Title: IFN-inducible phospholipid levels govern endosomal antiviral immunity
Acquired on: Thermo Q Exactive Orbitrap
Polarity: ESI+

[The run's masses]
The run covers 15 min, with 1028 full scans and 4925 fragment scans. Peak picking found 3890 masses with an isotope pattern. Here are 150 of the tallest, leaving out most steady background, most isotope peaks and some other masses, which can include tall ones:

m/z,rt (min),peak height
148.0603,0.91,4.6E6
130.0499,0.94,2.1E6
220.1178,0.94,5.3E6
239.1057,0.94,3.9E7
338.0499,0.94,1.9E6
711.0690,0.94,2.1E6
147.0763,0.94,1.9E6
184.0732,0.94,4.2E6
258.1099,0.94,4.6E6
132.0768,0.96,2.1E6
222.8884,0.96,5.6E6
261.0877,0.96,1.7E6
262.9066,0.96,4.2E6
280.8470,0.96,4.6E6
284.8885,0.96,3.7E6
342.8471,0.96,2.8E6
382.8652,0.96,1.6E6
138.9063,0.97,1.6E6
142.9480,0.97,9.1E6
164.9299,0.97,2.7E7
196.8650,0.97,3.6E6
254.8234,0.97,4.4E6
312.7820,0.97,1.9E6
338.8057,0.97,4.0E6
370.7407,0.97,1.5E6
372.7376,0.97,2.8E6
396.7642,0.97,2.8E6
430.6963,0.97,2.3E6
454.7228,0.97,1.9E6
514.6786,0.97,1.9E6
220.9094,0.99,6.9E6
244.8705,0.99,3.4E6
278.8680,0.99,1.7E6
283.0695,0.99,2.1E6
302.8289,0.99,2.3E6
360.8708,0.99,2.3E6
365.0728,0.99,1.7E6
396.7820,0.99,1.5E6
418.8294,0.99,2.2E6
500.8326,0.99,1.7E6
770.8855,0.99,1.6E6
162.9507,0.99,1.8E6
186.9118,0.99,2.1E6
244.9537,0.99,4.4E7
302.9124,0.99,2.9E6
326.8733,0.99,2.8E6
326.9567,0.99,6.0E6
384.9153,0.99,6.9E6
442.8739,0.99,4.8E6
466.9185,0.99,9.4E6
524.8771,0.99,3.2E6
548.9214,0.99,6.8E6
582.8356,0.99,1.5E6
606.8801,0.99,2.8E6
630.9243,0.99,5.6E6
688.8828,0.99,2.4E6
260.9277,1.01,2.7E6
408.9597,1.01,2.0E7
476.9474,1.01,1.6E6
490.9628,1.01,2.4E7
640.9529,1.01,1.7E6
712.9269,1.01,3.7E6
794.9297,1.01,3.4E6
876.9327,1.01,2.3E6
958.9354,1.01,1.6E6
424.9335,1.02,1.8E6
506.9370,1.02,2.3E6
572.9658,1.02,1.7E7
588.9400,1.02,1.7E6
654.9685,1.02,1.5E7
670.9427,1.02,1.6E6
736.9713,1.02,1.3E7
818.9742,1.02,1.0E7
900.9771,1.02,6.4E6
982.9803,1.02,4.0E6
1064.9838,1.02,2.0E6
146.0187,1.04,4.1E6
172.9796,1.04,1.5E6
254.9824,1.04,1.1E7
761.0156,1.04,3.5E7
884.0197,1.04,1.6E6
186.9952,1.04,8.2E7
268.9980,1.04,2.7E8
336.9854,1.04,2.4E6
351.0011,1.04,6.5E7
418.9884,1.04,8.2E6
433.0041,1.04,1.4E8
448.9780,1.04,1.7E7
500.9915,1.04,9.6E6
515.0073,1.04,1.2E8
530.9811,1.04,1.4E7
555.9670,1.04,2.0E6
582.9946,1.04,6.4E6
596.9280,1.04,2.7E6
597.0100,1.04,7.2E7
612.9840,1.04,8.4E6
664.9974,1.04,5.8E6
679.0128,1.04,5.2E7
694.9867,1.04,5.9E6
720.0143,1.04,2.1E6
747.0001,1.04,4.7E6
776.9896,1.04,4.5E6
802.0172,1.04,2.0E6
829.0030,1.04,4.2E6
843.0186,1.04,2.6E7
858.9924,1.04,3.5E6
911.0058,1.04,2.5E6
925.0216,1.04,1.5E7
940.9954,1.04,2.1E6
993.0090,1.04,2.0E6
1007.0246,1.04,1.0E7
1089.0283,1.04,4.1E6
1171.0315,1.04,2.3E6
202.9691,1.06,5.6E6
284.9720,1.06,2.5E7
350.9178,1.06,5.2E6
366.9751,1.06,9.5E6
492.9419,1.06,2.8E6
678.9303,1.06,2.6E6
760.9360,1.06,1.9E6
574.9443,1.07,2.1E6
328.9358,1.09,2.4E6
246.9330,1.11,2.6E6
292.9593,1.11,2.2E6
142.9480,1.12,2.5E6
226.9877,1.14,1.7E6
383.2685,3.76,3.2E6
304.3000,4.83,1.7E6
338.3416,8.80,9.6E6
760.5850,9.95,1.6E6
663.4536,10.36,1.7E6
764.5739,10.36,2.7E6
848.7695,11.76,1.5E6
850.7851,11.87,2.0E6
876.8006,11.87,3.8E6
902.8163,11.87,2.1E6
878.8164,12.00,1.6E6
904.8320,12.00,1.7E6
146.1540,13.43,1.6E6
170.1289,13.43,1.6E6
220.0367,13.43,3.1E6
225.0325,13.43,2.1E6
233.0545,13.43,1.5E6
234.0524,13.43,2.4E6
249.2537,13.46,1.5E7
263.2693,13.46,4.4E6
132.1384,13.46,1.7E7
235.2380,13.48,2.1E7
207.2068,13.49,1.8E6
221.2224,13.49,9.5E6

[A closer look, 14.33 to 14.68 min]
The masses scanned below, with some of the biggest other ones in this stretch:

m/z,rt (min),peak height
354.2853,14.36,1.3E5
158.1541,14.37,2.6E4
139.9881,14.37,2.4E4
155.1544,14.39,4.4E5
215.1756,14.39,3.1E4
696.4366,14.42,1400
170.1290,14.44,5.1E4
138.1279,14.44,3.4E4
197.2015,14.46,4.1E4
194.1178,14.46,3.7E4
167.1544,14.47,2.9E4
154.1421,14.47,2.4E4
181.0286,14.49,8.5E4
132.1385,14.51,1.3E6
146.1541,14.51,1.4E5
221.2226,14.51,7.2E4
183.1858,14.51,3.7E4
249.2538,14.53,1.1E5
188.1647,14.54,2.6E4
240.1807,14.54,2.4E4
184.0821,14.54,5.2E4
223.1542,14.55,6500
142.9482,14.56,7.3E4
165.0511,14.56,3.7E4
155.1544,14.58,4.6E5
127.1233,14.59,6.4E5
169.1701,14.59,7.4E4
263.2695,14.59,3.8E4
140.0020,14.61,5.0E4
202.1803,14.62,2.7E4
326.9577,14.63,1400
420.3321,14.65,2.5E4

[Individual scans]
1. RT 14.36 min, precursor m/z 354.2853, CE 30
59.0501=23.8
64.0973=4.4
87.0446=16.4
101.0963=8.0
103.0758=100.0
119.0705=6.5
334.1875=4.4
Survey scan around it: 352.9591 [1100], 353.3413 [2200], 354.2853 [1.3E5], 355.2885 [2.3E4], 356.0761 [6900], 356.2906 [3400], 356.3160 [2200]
C17H40NO6+; most likely C17H36O6 as [M+NH4]+. No structure assigned. Estimated probability 0.93. Class: Organooxygen compounds.
Assigned peaks:
  59.0501 C3H7O+
  87.0446 C4H7O2+
  101.0963 C6H13O+
  103.0758 C5H11O2+
  119.0705 C5H11O3+
Possible structures for C17H36O6 [M+NH4]+ (probability):
  CCCCOCCOCCOCOCCOCCOCCCC (24%)
  not listed (76%)

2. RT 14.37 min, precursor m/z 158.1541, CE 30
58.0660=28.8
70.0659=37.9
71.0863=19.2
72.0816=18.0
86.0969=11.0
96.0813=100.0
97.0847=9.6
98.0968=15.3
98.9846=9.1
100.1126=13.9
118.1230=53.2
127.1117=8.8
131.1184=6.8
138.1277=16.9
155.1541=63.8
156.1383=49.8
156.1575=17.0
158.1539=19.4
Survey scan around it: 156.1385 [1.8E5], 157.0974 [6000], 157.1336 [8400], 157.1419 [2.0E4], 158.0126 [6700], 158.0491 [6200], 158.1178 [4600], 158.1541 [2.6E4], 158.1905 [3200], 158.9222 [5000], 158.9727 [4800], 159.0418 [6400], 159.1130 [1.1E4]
C9H20NO+; most likely C9H19NO as [M+H]+. No structure assigned. Estimated probability 0.73. The spectrum may be mixed.
Assigned peaks:
  58.0660 C3H8N+
  70.0659 C4H8N+ (C5H12O lost)
  71.0863 C5H11+ (C4H9NO lost)
  72.0816 C4H10N+ (C5H10O lost)
  86.0969 C5H12N+ (C4H8O lost)
  96.0813 C6H10N+
  98.0968 C6H12N+ (C3H8O lost)
  100.1126 C6H14N+ (C3H6O lost)
  118.1230 C6H16NO+ (C3H4 lost)
  127.1117 C8H15O+ (CH5N lost)
  158.1539 C9H20NO+ (precursor)

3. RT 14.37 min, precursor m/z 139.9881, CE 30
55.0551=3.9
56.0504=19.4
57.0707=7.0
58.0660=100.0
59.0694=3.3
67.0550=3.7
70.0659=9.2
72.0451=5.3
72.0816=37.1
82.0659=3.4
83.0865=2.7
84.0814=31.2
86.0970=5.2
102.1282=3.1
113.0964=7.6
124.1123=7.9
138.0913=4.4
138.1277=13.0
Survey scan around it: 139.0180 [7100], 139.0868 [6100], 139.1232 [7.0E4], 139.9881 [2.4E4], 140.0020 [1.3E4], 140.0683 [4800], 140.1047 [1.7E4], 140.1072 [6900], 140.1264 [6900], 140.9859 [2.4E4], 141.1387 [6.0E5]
Formula: undetermined. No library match. The spectrum may be mixed.

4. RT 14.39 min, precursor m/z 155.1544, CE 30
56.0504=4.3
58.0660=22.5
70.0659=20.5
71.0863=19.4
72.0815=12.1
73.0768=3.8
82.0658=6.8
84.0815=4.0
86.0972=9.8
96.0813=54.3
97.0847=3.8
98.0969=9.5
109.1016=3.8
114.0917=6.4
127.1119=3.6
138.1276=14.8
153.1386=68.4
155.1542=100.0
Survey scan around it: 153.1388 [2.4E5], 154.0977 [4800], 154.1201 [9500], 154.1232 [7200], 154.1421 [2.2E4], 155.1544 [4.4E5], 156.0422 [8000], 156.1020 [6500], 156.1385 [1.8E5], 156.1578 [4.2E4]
The ion is C9H19N2+. Estimated probability 0.98.
Assigned peaks:
  56.0504 C3H6N+ (C6H13N lost)
  58.0660 C3H8N+ (C6H11N lost)
  70.0659 C4H8N+ (C5H11N lost)
  71.0863 C5H11+ (C4H8N2 lost)
  72.0815 C4H10N+ (C5H9N lost)
  73.0768 C3H9N2+ (C6H10 lost)
  82.0658 C5H8N+ (C4H11N lost)
  84.0815 C5H10N+ (C4H9N lost)
  86.0972 C5H12N+ (C4H7N lost)
  96.0813 C6H10N+ (C3H9N lost)
  98.0969 C6H12N+ (C3H7N lost)
  109.1016 C8H13+ (CH6N2 lost)
  138.1276 C9H16N+ (NH3 lost)
  155.1542 C9H19N2+ (precursor)

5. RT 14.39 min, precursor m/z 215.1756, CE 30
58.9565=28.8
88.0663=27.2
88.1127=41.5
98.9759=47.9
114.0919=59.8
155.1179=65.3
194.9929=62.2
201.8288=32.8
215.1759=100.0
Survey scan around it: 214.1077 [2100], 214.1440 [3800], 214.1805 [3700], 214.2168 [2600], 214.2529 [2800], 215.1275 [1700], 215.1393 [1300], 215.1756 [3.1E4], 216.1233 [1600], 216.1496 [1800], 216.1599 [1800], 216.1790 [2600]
The ion is C11H23N2O2+. This scan alone may not settle the call.

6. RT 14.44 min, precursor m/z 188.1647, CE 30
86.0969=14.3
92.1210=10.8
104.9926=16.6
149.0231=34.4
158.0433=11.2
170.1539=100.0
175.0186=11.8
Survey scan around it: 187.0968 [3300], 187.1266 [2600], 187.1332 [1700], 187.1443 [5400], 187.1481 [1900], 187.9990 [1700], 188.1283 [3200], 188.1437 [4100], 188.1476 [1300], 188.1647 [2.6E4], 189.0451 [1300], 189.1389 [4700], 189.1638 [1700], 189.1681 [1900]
The ion is C10H22NO2+. Estimated probability 0.94.
Assigned peaks:
  86.0969 C5H12N+
  170.1539 C10H20NO+ (H2O lost)

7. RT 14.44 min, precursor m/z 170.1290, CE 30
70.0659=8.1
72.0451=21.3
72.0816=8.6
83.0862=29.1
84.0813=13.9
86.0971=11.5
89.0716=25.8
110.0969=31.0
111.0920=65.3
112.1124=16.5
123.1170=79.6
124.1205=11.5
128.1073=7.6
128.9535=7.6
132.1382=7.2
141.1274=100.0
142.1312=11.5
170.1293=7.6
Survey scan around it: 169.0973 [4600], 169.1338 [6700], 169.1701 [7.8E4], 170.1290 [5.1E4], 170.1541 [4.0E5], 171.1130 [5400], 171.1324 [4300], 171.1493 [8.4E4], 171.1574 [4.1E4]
Best ion formula, uncertain: C8H16N3O+. Estimated probability 0.59. The spectrum may be mixed.
Assigned peaks:
  70.0659 C4H8N+
  72.0451 C3H6NO+ (C5H10N2 lost)
  72.0816 C4H10N+ (C4H6N2O lost)
  83.0862 C6H11+ (C2H5N3O lost)
  84.0813 C5H10N+ (C3H6N2O lost)
  86.0971 C5H12N+ (C3H4N2O lost)
  89.0716 C3H9N2O+ (C5H7N lost)
  110.0969 C7H12N+ (CH4N2O lost)
  111.0920 C6H11N2+ (C2H5NO lost)
  112.1124 C7H14N+ (CH2N2O lost)
  128.1073 C7H14NO+ (CH2N2 lost)
  170.1293 C8H16N3O+ (precursor)

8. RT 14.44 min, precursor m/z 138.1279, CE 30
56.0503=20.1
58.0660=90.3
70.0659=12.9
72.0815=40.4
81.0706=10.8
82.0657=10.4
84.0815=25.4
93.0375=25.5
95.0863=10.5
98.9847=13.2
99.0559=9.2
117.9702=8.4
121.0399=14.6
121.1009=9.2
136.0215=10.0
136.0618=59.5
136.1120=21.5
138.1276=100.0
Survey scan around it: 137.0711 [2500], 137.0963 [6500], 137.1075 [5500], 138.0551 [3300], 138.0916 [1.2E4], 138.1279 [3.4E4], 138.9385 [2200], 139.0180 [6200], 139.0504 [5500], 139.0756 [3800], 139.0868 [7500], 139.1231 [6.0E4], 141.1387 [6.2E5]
The ion is C9H16N+. Estimated probability 0.90.
Assigned peaks:
  56.0503 C3H6N+ (C6H10 lost)
  58.0660 C3H8N+ (C6H8 lost)
  70.0659 C4H8N+ (C5H8 lost)
  72.0815 C4H10N+ (C5H6 lost)
  81.0706 C6H9+ (C3H7N lost)
  82.0657 C5H8N+ (C4H8 lost)
  84.0815 C5H10N+ (C4H6 lost)
  95.0863 C7H11+ (C2H5N lost)
  121.1009 C9H13+ (NH3 lost)
  138.1276 C9H16N+ (precursor)

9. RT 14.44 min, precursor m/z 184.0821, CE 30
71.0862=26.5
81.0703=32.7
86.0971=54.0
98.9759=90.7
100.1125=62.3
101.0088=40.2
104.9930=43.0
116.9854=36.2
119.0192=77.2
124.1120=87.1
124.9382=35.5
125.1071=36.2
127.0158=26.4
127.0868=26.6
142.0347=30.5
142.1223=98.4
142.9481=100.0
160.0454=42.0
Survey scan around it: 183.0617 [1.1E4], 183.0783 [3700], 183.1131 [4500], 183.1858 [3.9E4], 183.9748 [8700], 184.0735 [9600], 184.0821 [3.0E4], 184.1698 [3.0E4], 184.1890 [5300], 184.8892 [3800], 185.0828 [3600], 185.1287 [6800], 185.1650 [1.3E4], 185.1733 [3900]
Losses from the precursor: C3H6 to 142.0347. Formula: undetermined. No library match. The spectrum may be mixed.

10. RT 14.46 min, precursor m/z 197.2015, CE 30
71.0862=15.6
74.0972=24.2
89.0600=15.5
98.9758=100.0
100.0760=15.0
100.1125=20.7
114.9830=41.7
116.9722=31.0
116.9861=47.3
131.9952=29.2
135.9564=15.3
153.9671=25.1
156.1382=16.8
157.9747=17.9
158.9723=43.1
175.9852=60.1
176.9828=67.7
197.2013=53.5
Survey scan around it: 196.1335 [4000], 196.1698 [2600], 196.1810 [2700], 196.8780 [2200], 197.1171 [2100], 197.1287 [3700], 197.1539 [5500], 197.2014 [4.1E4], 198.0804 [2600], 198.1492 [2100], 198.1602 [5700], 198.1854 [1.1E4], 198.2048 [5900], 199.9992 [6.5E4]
Best ion formula, uncertain: C12H25N2+. The call may need more than this one scan. Much of the strong signal is not assigned to this ion.

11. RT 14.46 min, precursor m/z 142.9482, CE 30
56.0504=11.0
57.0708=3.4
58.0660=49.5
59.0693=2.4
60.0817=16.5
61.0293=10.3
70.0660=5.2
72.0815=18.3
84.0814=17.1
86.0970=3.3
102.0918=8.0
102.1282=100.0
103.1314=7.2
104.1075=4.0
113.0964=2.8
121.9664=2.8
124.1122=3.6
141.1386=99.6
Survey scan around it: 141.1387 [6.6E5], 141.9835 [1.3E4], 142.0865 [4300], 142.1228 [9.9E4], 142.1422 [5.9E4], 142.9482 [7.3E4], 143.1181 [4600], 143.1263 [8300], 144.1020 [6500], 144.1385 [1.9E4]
Formula: undetermined. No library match.

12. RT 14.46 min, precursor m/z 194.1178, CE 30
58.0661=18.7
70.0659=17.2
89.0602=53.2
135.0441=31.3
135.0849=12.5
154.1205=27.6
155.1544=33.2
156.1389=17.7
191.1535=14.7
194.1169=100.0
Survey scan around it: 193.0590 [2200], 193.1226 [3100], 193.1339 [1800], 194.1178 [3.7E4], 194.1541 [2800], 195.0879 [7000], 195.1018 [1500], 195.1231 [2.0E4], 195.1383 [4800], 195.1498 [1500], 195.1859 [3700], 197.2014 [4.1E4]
Losses from the precursor: C3H9N to 135.0441. Fragments with one fitting formula: 89.0602 C4H9O2+. Often a marker: 89.0602 (polyethylene glycol unit); isomers are possible. Formula: undetermined. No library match.

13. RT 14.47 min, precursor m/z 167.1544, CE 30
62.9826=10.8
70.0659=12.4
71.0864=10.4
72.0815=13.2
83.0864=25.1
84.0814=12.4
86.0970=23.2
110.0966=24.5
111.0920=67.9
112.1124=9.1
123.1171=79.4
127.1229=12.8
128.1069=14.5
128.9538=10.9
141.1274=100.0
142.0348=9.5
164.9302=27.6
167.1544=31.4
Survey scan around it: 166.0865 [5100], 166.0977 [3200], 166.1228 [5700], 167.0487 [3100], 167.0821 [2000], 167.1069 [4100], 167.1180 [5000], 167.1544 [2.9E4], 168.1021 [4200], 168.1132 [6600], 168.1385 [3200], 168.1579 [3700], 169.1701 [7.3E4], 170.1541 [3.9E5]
The ion is C10H19N2+. Estimated probability 0.93.
Assigned peaks:
  70.0659 C4H8N+ (C6H11N lost)
  71.0864 C5H11+ (C5H8N2 lost)
  72.0815 C4H10N+ (C6H9N lost)
  83.0864 C6H11+ (C4H8N2 lost)
  84.0814 C5H10N+ (C5H9N lost)
  86.0970 C5H12N+ (C5H7N lost)
  110.0966 C7H12N+ (C3H7N lost)
  111.0920 C6H11N2+ (C4H8 lost)
  112.1124 C7H14N+ (C3H5N lost)
  123.1171 C9H15+ (CH4N2 lost)
  127.1229 C7H15N2+ (C3H4 lost)
  167.1544 C10H19N2+ (precursor)

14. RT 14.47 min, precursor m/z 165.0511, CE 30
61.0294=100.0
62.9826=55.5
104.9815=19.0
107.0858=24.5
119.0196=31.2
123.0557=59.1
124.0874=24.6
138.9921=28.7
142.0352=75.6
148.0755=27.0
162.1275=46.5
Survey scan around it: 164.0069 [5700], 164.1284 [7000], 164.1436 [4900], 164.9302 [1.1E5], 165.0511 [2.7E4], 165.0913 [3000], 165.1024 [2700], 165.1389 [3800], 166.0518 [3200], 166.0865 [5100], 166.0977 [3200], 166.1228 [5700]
Formula: undetermined. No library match. The spectrum may be mixed.

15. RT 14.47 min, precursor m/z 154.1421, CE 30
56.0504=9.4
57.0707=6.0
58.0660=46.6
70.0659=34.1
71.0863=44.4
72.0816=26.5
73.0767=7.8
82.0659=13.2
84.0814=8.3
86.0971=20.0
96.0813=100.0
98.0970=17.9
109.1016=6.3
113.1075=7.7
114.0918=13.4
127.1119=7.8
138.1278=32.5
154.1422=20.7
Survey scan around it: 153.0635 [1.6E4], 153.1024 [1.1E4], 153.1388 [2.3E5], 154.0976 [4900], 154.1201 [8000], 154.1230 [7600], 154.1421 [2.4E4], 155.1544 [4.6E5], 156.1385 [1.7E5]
The ion is C9H17N2+. The selected precursor is its M+1 isotope peak. Estimated probability 0.92. The spectrum may be mixed.

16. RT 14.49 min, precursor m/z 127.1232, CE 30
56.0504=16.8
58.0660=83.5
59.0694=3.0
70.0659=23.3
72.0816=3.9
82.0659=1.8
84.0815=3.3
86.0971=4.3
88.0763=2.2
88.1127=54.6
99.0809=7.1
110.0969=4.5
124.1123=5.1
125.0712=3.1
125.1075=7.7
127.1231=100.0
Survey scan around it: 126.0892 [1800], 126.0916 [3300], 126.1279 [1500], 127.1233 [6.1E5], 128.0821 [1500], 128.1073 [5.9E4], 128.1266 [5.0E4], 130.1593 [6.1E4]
C7H15N2+; most likely C7H14N2 as [M+H]+. No structure assigned. Estimated probability 0.71.
Assigned peaks:
  56.0504 C3H6N+ (C4H9N lost)
  58.0660 C3H8N+ (C4H7N lost)
  70.0659 C4H8N+ (C3H7N lost)
  72.0816 C4H10N+ (C3H5N lost)
  86.0971 C5H12N+ (C2H3N lost)
  88.1127 C5H14N+ (C2HN lost)
  110.0969 C7H12N+ (NH3 lost)
  127.1231 C7H15N2+ (precursor)

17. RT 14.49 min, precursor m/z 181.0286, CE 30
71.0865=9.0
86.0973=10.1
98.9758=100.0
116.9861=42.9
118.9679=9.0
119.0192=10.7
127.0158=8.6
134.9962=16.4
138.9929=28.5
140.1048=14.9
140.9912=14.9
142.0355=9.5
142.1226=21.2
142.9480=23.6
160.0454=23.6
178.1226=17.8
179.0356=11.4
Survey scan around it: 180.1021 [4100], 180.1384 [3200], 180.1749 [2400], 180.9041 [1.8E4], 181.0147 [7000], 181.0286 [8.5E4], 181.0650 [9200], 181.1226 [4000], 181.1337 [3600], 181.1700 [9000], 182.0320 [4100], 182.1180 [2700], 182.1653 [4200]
Probably not a sample metabolite as such: calcium adduct ion, CaC6H9N2O2+. Estimated probability 0.68.

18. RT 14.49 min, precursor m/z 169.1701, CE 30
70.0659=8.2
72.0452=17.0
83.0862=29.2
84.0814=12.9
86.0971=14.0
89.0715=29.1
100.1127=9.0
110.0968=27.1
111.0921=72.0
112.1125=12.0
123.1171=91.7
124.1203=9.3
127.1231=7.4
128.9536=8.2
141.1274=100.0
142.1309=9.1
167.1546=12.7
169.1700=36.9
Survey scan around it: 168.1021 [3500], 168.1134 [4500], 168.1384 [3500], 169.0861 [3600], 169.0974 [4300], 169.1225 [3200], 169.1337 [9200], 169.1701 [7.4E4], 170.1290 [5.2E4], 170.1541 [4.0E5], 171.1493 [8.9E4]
Best ion formula, uncertain: C10H21N2+. Estimated probability 0.56.
Assigned peaks:
  70.0659 C4H8N+ (C6H13N lost)
  83.0862 C6H11+ (C4H10N2 lost)
  84.0814 C5H10N+ (C5H11N lost)
  86.0971 C5H12N+ (C5H9N lost)
  100.1127 C6H14N+ (C4H7N lost)
  110.0968 C7H12N+ (C3H9N lost)
  111.0921 C6H11N2+ (C4H10 lost)
  112.1125 C7H14N+ (C3H7N lost)
  123.1171 C9H15+ (CH6N2 lost)
  127.1231 C7H15N2+ (C3H6 lost)
  169.1700 C10H21N2+ (precursor)

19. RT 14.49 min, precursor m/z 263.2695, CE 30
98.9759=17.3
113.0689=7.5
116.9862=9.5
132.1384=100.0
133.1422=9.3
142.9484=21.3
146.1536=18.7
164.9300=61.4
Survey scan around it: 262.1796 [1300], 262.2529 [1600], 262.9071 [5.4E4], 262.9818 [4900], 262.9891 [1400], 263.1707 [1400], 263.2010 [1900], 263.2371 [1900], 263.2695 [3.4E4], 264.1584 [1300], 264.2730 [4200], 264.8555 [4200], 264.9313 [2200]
The ion is C14H35N2O2+. Estimated probability 0.92. Class: Organonitrogen compounds. Another ion of the same compound would help confirm this.
Assigned peaks:
  132.1384 C7H18NO+
  146.1536 C8H20NO+

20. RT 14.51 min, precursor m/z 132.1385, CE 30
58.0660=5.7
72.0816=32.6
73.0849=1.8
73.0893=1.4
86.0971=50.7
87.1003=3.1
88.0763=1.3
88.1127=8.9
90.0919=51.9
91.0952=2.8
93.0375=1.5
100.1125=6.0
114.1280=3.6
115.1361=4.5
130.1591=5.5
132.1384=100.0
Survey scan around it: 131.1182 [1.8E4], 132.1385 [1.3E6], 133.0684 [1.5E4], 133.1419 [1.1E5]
The ion is C7H18NO+. Estimated probability 1.00. Class: Organonitrogen compounds.
Assigned peaks:
  58.0660 C3H8N+ (C4H10O lost)
  72.0816 C4H10N+ (C3H8O lost)
  86.0971 C5H12N+ (C2H6O lost)
  88.1127 C5H14N+ (C2H4O lost)
  90.0919 C4H12NO+ (C3H6 lost)
  100.1125 C6H14N+ (CH4O lost)
  114.1280 C7H16N+ (H2O lost)
  132.1384 C7H18NO+ (precursor)

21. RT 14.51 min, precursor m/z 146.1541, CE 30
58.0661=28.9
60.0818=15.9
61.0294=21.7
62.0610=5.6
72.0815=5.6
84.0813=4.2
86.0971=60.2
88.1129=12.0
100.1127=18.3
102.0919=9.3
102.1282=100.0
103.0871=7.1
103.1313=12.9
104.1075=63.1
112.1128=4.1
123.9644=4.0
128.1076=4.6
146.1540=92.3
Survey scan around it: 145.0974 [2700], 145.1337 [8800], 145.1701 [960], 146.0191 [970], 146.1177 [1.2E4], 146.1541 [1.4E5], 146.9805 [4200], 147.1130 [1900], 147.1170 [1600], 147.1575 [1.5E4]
The ion is C8H20NO+. Estimated probability 0.93. Class: Organonitrogen compounds.
Assigned peaks:
  58.0661 C3H8N+ (C5H12O lost)
  60.0818 C3H10N+ (C5H10O lost)
  62.0610 C2H8NO+ (C6H12 lost)
  72.0815 C4H10N+ (C4H10O lost)
  84.0813 C5H10N+
  86.0971 C5H12N+ (C3H8O lost)
  88.1129 C5H14N+ (C3H6O lost)
  100.1127 C6H14N+ (C2H6O lost)
  102.0919 C5H12NO+ (C3H8 lost)
  102.1282 C6H16N+ (C2H4O lost)
  104.1075 C5H14NO+ (C3H6 lost)
  112.1128 C7H14N+
  146.1540 C8H20NO+ (precursor)

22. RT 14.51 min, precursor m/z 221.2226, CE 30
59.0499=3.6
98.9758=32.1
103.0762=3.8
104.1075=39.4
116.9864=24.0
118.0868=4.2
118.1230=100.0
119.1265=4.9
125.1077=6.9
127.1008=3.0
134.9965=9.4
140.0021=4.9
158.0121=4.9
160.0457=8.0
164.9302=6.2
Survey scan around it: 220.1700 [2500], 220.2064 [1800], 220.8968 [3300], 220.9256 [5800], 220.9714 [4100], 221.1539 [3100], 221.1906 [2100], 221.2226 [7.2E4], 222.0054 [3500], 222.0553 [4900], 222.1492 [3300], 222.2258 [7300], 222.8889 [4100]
Fragments with one fitting formula: 118.1230 C6H16NO+, 104.1075 C5H14NO+. Often a marker: 104.1075 (choline); isomers are possible. Formula: undetermined. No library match.

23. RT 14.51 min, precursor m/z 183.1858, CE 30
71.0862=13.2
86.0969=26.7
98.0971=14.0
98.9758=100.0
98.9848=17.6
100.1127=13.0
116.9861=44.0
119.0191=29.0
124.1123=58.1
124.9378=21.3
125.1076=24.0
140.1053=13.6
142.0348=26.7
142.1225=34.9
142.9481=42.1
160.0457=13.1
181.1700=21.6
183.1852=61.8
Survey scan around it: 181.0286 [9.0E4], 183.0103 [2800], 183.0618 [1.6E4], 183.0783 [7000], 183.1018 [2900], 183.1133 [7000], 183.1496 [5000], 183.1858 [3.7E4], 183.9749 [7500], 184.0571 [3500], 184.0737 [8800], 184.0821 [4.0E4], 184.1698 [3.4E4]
Best ion formula, uncertain: C11H23N2+. The call may need more than this one scan. Much of the strong signal is not assigned to this ion. The spectrum may be mixed.

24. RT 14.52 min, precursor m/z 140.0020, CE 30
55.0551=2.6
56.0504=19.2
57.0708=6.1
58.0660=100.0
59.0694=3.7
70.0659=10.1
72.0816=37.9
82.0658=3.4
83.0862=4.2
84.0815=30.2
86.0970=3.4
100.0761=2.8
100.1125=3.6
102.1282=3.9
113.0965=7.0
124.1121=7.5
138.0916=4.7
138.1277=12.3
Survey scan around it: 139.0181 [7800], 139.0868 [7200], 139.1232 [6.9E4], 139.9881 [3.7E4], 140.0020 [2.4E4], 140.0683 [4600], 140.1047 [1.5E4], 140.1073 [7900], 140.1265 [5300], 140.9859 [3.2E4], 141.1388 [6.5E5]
Formula: undetermined. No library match. The spectrum may be mixed.

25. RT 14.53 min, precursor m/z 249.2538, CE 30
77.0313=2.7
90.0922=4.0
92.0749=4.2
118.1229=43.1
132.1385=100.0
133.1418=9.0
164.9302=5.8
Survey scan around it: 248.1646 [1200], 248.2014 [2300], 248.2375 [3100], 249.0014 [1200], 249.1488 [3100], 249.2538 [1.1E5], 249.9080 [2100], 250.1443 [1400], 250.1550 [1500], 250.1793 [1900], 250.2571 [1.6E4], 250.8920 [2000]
Fragments with one fitting formula: 132.1385 C7H18NO+, 118.1229 C6H16NO+. Formula: undetermined. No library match.

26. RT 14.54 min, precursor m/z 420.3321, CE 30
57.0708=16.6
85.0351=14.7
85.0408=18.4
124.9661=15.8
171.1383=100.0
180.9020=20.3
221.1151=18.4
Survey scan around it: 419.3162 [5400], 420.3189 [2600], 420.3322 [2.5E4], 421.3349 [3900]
Best ion formula, uncertain: C22H46NO6+. Estimated probability 0.73.
Assigned peaks:
  57.0708 C4H9+
  171.1383 C10H19O2+
Possible structures for C22H42O6 [M+NH4]+ (probability):
  Triethylene glycol bis(2-ethylhexanoate), CCCCC(CC)C(=O)OCCOCCOCCOC(=O)C(CC)CCCC (14%)
  not listed (86%)

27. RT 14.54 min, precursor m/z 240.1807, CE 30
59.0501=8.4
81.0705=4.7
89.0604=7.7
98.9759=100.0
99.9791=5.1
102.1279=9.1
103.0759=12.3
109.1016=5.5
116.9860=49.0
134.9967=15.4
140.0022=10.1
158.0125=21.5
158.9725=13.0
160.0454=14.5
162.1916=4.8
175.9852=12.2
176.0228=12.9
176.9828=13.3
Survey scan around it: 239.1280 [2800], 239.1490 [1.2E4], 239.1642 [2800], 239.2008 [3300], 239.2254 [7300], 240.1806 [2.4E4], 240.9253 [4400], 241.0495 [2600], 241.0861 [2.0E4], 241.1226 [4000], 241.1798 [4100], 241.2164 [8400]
The ion is C10H26NO5+. Much of the strong signal is not assigned to this ion.

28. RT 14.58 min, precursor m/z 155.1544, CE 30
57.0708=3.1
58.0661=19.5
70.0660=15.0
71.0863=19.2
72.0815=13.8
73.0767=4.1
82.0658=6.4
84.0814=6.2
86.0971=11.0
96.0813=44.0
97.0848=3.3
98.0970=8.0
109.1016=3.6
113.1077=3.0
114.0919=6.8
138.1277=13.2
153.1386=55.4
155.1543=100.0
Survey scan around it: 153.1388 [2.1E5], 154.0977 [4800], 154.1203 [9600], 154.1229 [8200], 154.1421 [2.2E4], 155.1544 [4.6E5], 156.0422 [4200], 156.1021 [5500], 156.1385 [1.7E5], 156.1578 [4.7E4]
The ion is C9H19N2+. Estimated probability 0.98.
Assigned peaks:
  57.0708 C4H9+ (C5H10N2 lost)
  58.0661 C3H8N+ (C6H11N lost)
  70.0660 C4H8N+ (C5H11N lost)
  71.0863 C5H11+ (C4H8N2 lost)
  72.0815 C4H10N+ (C5H9N lost)
  73.0767 C3H9N2+ (C6H10 lost)
  82.0658 C5H8N+ (C4H11N lost)
  84.0814 C5H10N+ (C4H9N lost)
  86.0971 C5H12N+ (C4H7N lost)
  96.0813 C6H10N+ (C3H9N lost)
  98.0970 C6H12N+ (C3H7N lost)
  109.1016 C8H13+ (CH6N2 lost)
  113.1077 C6H13N2+ (C3H6 lost)
  138.1277 C9H16N+ (NH3 lost)
  155.1543 C9H19N2+ (precursor)

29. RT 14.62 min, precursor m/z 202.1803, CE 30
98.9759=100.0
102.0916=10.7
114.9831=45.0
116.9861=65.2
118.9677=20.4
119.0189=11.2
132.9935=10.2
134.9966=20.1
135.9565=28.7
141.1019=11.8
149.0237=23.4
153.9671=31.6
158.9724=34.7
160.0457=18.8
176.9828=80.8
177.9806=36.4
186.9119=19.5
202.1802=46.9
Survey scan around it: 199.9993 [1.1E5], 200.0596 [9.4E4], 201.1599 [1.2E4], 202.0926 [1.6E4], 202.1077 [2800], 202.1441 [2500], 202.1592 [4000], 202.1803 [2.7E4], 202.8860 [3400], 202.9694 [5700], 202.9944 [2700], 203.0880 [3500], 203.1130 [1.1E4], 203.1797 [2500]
Best ion formula, uncertain: C11H24NO2+. Another ion of the same compound would help confirm this. Much of the strong signal is not assigned to this ion. The spectrum may be mixed.

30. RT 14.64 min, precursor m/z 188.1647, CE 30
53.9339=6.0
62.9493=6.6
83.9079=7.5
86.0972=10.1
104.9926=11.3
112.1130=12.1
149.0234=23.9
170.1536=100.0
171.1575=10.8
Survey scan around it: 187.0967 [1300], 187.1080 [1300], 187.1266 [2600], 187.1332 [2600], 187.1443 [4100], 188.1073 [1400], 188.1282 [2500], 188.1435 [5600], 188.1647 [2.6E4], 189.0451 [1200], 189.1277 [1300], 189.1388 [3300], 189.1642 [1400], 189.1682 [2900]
The ion is C10H22NO2+. This scan alone may not settle the call.

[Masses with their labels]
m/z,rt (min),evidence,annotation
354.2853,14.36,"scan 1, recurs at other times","probably C17H36O6 [M+NH4]+ (perhaps background, or a peak's tail)"
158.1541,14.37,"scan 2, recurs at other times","probably C9H19NO [M+H]+ (the spectrum may be mixed) (perhaps background, or a peak's tail)"
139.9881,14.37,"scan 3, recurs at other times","unknown (perhaps background, or a peak's tail)"
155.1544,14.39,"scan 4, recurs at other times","C9H19N2+ (perhaps background, or a peak's tail)"
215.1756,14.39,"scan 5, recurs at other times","probably C11H23N2O2+ (perhaps background, or a peak's tail)"
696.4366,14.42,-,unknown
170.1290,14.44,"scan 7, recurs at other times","tentatively C8H16N3O+ (the spectrum may be mixed) (perhaps background, or a peak's tail)"
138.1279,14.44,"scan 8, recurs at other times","C9H16N+ (perhaps background, or a peak's tail)"
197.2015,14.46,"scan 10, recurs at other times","tentatively C12H25N2+ (the spectrum may be mixed) (perhaps background, or a peak's tail)"
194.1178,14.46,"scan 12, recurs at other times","unknown (perhaps background, or a peak's tail)"
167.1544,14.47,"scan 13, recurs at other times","C10H19N2+ (perhaps background, or a peak's tail)"
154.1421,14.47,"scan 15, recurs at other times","perhaps an isotope peak of C9H17N2+ (perhaps background, or a peak's tail)"
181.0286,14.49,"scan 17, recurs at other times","probably a calcium adduct ion (perhaps background, or a peak's tail)"
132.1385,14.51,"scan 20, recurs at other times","C7H18NO+ (perhaps background, or a peak's tail)"
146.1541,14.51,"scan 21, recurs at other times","C8H20NO+ (perhaps background, or a peak's tail)"
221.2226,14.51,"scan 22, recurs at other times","unknown (perhaps background, or a peak's tail)"
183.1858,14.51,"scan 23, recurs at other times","tentatively C11H23N2+ (the spectrum may be mixed) (perhaps background, or a peak's tail)"
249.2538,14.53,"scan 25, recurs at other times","unknown (perhaps background, or a peak's tail)"
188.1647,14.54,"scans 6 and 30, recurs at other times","C10H22NO2+ (perhaps background, or a peak's tail)"
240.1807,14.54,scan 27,probably C10H26NO5+ (the spectrum may be mixed)
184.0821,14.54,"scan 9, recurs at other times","unknown (perhaps background, or a peak's tail)"
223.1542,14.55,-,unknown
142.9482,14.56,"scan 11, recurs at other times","unknown (perhaps background, or a peak's tail)"
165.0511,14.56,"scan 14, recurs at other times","unknown (perhaps background, or a peak's tail)"
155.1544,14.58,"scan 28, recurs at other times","C9H19N2+ (perhaps background, or a peak's tail)"
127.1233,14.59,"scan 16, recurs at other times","probably C7H14N2 [M+H]+ (perhaps background, or a peak's tail)"
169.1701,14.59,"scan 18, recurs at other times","tentatively C10H21N2+ (perhaps background, or a peak's tail)"
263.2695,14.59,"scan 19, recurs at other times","probably C14H35N2O2+ (perhaps background, or a peak's tail)"
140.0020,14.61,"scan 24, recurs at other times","unknown (perhaps background, or a peak's tail)"
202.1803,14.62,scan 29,tentatively C11H24NO2+ (the spectrum may be mixed)
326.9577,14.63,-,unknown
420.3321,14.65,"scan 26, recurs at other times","tentatively C22H46NO6+ (perhaps background, or a peak's tail)"